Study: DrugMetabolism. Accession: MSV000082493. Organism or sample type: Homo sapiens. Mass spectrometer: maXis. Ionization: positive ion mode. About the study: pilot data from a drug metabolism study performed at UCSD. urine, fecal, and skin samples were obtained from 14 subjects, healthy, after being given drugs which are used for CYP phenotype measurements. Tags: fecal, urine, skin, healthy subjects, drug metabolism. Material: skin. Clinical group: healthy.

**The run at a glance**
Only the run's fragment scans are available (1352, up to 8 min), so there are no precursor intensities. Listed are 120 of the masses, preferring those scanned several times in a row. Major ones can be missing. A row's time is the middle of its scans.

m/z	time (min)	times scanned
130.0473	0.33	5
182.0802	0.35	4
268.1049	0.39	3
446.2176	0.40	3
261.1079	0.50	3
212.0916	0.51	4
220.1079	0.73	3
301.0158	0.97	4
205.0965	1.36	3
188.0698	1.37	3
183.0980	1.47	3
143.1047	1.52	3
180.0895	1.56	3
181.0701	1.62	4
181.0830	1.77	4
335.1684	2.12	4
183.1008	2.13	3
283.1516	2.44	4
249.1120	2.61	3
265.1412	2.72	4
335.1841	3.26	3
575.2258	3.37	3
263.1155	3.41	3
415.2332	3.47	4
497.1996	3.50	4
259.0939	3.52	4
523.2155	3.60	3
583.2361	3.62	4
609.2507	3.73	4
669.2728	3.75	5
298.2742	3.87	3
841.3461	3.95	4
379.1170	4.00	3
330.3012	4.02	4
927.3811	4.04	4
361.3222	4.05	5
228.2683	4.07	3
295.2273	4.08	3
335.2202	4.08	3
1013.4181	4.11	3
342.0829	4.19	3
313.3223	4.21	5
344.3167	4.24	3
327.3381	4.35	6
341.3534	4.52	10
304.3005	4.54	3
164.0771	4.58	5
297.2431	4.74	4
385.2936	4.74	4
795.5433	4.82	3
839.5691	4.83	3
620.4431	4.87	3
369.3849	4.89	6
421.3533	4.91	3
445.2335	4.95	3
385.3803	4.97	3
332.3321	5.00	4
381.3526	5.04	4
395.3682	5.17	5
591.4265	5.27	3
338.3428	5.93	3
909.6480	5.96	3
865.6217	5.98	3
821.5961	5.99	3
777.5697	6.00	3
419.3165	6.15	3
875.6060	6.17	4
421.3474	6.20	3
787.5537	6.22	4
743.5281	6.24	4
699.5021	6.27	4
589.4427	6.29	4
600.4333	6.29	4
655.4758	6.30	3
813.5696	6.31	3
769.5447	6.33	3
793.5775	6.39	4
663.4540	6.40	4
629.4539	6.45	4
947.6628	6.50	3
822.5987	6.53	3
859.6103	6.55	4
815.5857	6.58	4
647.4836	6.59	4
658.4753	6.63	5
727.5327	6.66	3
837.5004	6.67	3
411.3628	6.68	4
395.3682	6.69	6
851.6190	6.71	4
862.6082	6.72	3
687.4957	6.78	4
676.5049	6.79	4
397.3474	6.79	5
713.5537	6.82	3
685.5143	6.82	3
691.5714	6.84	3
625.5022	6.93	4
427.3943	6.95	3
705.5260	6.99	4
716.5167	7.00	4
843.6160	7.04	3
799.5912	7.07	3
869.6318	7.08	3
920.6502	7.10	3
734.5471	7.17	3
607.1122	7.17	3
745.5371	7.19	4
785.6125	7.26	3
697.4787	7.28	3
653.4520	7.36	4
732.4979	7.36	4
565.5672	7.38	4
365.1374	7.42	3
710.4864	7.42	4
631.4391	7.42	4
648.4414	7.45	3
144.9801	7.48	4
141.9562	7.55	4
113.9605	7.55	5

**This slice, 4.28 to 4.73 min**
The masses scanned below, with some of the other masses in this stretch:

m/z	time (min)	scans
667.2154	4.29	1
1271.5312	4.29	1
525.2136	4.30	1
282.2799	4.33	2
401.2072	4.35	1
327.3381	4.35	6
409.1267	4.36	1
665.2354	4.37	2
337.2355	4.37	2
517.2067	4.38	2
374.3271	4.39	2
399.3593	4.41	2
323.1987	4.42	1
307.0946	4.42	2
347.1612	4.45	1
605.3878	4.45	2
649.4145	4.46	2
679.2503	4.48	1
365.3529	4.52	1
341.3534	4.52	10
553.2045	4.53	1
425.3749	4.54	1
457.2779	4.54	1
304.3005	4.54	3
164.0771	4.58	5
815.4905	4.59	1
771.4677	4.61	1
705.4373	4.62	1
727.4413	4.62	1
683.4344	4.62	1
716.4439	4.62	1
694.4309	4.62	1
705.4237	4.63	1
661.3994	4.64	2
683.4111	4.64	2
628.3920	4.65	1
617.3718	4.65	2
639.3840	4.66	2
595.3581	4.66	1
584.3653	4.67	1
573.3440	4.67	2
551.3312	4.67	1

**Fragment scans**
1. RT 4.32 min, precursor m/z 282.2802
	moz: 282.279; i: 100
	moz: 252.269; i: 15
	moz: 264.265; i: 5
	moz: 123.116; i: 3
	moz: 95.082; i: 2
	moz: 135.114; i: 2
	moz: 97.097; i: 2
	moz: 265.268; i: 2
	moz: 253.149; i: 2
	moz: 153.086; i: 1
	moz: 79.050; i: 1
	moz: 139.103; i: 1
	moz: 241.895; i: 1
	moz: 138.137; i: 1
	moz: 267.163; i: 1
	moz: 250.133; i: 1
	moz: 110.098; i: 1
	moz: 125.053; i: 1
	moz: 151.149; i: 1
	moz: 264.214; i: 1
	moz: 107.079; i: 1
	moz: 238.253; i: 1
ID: Ion formula C18H36NO+; adduct and structure open. Confidence 0.92.
Fragment ions: 123.116 C9H15+; 151.149 C11H19+; 238.253 C16H32N+; 252.269 C17H34N+; 264.265 C18H34N+; 282.279 C18H36NO+ (precursor)

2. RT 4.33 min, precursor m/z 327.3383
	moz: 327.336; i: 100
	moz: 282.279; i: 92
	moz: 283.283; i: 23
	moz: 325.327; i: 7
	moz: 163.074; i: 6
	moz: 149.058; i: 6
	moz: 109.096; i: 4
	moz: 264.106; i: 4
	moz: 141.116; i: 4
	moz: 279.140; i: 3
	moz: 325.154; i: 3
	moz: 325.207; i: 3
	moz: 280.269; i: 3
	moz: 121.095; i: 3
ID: Neutral losses: C2H7N to 282.279. Formula candidates: C20H43N2O+, score 0.11. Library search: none.

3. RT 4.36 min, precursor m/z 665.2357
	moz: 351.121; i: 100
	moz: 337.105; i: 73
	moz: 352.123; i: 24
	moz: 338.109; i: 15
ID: Formula candidates: C39H37O10+, score 0.20. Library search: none.

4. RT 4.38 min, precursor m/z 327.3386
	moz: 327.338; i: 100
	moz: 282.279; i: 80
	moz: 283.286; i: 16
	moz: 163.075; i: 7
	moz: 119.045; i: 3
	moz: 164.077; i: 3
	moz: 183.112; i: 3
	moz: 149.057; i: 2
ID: Neutral losses: C2H7N to 282.279. Formula candidates: C20H43N2O+, score 0.09. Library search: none.

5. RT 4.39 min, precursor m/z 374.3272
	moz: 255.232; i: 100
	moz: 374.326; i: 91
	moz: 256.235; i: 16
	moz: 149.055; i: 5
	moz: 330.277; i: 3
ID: Best ion formula, uncertain: C21H44NO4+. A better scan would help confirm this. Confidence 0.88.
Fragment ions: 255.232 C16H31O2+; 374.326 C21H44NO4+ (precursor)

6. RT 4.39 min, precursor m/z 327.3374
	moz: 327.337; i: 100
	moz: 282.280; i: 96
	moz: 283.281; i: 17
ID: Neutral losses: C2H7N to 282.280. Formula candidates: C20H43N2O+, score 0.08. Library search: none.

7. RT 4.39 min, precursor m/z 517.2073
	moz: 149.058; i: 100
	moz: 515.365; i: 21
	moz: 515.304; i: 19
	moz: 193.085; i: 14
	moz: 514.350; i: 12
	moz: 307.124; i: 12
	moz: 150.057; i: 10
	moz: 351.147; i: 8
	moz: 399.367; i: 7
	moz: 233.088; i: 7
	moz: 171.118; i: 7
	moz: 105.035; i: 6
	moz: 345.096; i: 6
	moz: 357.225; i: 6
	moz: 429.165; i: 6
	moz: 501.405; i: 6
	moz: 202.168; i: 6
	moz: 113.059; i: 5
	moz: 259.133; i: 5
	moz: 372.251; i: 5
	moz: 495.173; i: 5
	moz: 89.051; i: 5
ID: Best ion formula, uncertain: C27H33O10+. Confidence 0.88. Likely class: Benzene and substituted derivatives. A better scan would help confirm this.
Candidates for C27H32O10 [M+H]+, with the chance of each: O=C(CCCC(=O)OCCOCCOC(=O)c1ccccc1)OCCOCCOC(=O)c1ccccc1 (in silico) 0.12; CC(C)(C(=O)OCCOCCOC(=O)c1ccccc1)C(=O)OCCOCCOC(=O)c1ccccc1 (in silico) 0.03; not listed 0.85
Fragment ions: 113.059 C6H9O2+; 149.058 C9H9O2+; 171.118 C13H15+; 193.085 C11H13O3+; 259.133 C16H19O3+; 345.096 C18H17O7+

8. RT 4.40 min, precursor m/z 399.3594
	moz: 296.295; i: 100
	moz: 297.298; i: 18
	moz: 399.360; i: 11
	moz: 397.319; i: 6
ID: Likely pendecamaine, CCCCCCCCCCCCCCCC(=O)NCCC[N+](C)(C)CC(=O)[O-] or a close isomer (C23H46N2O3, [M+H]+). Confidence 0.80. Likely class: Carboxylic acids and derivatives.
Fragment ions: 296.295 C19H38NO+; 399.360 C23H47N2O3+ (precursor)

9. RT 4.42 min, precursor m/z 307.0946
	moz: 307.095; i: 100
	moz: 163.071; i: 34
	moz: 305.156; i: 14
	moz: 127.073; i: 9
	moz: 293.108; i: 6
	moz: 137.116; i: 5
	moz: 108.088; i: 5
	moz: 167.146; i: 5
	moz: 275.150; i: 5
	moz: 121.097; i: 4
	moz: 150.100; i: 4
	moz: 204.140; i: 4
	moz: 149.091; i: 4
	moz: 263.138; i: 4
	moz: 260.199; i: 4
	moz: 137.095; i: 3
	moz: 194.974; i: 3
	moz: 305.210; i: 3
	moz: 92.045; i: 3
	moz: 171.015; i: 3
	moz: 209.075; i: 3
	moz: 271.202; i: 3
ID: Best ion formula, uncertain: C17H16NaO4+. A better scan would help confirm this.

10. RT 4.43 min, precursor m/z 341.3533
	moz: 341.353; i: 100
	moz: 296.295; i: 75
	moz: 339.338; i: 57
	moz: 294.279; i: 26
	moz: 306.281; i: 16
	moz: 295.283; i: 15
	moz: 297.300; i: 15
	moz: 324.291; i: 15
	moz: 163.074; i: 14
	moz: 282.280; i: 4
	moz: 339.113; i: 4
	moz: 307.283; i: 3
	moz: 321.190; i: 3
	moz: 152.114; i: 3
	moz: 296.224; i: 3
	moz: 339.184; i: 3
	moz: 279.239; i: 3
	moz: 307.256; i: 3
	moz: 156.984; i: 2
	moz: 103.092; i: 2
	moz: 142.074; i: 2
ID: Ion formula C21H45N2O+; adduct and structure open. A better scan would help confirm this.

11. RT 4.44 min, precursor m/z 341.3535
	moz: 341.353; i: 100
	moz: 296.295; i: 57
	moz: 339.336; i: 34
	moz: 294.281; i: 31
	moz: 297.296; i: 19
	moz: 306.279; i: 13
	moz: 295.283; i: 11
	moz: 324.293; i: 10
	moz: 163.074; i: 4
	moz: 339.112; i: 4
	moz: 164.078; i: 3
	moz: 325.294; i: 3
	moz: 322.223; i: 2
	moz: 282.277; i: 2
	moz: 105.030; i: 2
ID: Ion formula C21H45N2O+; adduct and structure open. A better scan would help confirm this.

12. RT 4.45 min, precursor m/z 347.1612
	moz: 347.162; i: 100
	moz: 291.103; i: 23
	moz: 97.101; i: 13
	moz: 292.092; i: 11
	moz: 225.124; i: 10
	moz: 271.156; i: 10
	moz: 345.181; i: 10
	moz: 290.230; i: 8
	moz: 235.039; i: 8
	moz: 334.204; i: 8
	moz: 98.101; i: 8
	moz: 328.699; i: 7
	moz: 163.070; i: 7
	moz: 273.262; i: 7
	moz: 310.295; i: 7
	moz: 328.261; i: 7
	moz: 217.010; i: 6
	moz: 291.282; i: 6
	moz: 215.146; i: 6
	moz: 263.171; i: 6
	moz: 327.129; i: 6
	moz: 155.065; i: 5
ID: Best ion formula, uncertain: C14H29NaO6P+. A better scan would help confirm this.

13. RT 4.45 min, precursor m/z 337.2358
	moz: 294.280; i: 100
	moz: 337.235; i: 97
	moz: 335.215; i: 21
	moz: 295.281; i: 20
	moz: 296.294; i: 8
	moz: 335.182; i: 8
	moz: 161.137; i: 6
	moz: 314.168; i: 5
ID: Best ion formula, uncertain: C18H34NaO4+. A better scan would help confirm this.

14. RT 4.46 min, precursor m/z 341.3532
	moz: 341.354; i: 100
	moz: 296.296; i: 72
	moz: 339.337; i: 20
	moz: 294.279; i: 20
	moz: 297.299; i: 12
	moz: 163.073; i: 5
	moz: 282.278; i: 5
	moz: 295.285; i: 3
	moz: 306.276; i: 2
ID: C21H45N2O+; most likely C21H44N2O as [M+H]+. No structure assigned. Confidence 0.91. Likely class: Fatty Acyls. A better scan would help confirm this.
Candidates for C21H44N2O [M+H]+, with the chance of each: N-[3-(dimethylamino)propyl]hexadecanamide, CCCCCCCCCCCCCCCC(=O)NCCCN(C)C 0.40; N-[2-(dimethylamino)ethyl]heptadecanamide, CCCCCCCCCCCCCCCCC(=O)NCCN(C)C 0.05; not listed 0.55
Fragment ions: 282.278 C18H36NO+; 296.296 C19H38NO+; 341.354 C21H45N2O+ (precursor)

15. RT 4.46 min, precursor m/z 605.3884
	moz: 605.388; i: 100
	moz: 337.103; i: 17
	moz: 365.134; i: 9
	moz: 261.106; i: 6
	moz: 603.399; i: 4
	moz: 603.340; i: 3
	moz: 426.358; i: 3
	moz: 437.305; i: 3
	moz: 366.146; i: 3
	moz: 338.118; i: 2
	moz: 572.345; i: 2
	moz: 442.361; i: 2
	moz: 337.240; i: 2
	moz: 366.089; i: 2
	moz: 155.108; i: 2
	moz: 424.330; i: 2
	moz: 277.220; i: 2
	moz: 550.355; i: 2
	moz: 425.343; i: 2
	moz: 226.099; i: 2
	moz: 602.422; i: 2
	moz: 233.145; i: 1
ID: Best ion formula, uncertain: C29H58NaO11+. This ion alone may not settle the call.

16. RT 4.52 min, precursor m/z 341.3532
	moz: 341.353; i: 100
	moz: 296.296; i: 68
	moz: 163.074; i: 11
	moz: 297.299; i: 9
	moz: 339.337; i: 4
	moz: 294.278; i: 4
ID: C21H45N2O+; most likely C21H44N2O as [M+H]+. No structure assigned. Confidence 0.96. Likely class: Fatty Acyls.
Candidates for C21H44N2O [M+H]+, with the chance of each: N-[3-(dimethylamino)propyl]hexadecanamide, CCCCCCCCCCCCCCCC(=O)NCCCN(C)C 0.45; N-[2-(dimethylamino)ethyl]heptadecanamide, CCCCCCCCCCCCCCCCC(=O)NCCN(C)C 0.05; not listed 0.50
Fragment ions: 296.296 C19H38NO+; 341.353 C21H45N2O+ (precursor)

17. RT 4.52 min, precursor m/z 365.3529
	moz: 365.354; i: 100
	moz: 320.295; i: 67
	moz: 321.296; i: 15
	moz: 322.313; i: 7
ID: Neutral losses: C2H7N to 320.295. Formula candidates: C23H45N2O+, score 0.21. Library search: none.

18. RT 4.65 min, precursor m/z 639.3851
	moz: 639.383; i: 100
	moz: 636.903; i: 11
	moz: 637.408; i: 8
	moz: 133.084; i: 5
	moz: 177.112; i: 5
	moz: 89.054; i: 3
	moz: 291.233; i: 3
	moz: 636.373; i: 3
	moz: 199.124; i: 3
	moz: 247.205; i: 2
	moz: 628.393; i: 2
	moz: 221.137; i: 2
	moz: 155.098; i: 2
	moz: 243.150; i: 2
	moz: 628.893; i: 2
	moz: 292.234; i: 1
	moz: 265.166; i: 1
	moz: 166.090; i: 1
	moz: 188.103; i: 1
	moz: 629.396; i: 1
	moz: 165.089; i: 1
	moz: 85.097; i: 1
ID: No formula scored well. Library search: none.

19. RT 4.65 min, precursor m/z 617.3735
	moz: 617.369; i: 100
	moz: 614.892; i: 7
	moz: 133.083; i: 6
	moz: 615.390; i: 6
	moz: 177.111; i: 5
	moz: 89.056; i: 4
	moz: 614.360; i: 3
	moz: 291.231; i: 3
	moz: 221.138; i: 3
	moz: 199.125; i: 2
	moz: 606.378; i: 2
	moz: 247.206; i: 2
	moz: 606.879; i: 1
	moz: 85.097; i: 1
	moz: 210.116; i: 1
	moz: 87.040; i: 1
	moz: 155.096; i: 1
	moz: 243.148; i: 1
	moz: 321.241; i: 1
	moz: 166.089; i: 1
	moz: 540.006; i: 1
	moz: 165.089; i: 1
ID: Best ion formula, uncertain: C28H57O14+. A better scan would help confirm this.

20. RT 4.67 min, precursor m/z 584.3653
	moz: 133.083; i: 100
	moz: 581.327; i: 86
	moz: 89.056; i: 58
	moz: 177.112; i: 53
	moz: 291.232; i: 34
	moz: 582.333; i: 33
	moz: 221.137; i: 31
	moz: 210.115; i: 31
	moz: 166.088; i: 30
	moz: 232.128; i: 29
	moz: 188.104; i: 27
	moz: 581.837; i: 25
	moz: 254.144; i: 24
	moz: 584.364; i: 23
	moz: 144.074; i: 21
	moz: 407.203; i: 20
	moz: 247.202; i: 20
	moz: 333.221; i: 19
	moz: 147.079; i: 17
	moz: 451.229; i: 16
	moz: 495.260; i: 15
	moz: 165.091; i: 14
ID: Fragments with one fitting formula: 144.074 C5H10N3O2+. No formula scored well. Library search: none.

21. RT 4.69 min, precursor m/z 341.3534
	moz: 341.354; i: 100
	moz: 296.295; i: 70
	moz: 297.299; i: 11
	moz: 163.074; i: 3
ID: Likely N-[3-(dimethylamino)propyl]hexadecanamide, CCCCCCCCCCCCCCCC(=O)NCCCN(C)C or a close isomer (C21H44N2O, [M+H]+). Confidence 0.71. Likely class: Fatty Acyls.
Fragment ions: 296.295 C19H38NO+; 341.354 C21H45N2O+ (precursor)

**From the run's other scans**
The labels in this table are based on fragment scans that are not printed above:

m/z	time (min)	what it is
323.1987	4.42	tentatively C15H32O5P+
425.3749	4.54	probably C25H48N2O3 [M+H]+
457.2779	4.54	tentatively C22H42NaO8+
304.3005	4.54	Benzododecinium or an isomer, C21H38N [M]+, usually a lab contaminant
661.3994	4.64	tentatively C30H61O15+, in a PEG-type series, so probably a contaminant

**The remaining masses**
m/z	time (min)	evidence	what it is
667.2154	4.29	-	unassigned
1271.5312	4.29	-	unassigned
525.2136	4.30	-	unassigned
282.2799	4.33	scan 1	C18H36NO+
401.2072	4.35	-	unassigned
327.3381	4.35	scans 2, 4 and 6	unassigned
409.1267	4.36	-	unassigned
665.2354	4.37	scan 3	unassigned
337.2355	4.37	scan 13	tentatively C18H34NaO4+
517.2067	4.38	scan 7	tentatively C27H33O10+
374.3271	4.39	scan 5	tentatively C21H44NO4+
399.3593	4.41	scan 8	likely pendecamaine or an isomer, C23H46N2O3 [M+H]+, usually a lab contaminant
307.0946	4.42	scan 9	tentatively C17H16NaO4+
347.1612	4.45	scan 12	tentatively C14H29NaO6P+
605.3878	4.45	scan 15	tentatively C29H58NaO11+
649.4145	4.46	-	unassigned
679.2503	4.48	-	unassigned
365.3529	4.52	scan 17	unassigned
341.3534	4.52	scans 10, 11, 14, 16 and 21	likely N-[3-(dimethylamino)propyl]hexadecanamide or an isomer, C21H44N2O [M+H]+, usually a lab contaminant
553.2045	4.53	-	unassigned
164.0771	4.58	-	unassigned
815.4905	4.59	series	probably an ethoxylated polymer, one of a series with steps of C2H4O
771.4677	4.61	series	probably an ethoxylated polymer, one of a series with steps of C2H4O
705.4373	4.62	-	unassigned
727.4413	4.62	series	probably an ethoxylated polymer, one of a series with steps of C2H4O
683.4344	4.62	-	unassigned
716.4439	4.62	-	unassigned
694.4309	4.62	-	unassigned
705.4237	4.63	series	probably an ethoxylated polymer, one of a series with steps of C2H4O
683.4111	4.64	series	probably an ethoxylated polymer, one of a series with steps of C2H4O
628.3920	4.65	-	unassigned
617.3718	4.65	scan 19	tentatively C28H57O14+, in a PEG-type series, so probably a contaminant
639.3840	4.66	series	probably an ethoxylated polymer, one of a series with steps of C2H4O
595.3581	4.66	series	probably an ethoxylated polymer, one of a series with steps of C2H4O
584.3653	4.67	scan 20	unassigned
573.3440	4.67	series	probably an ethoxylated polymer, one of a series with steps of C2H4O
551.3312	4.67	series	probably an ethoxylated polymer, one of a series with steps of C2H4O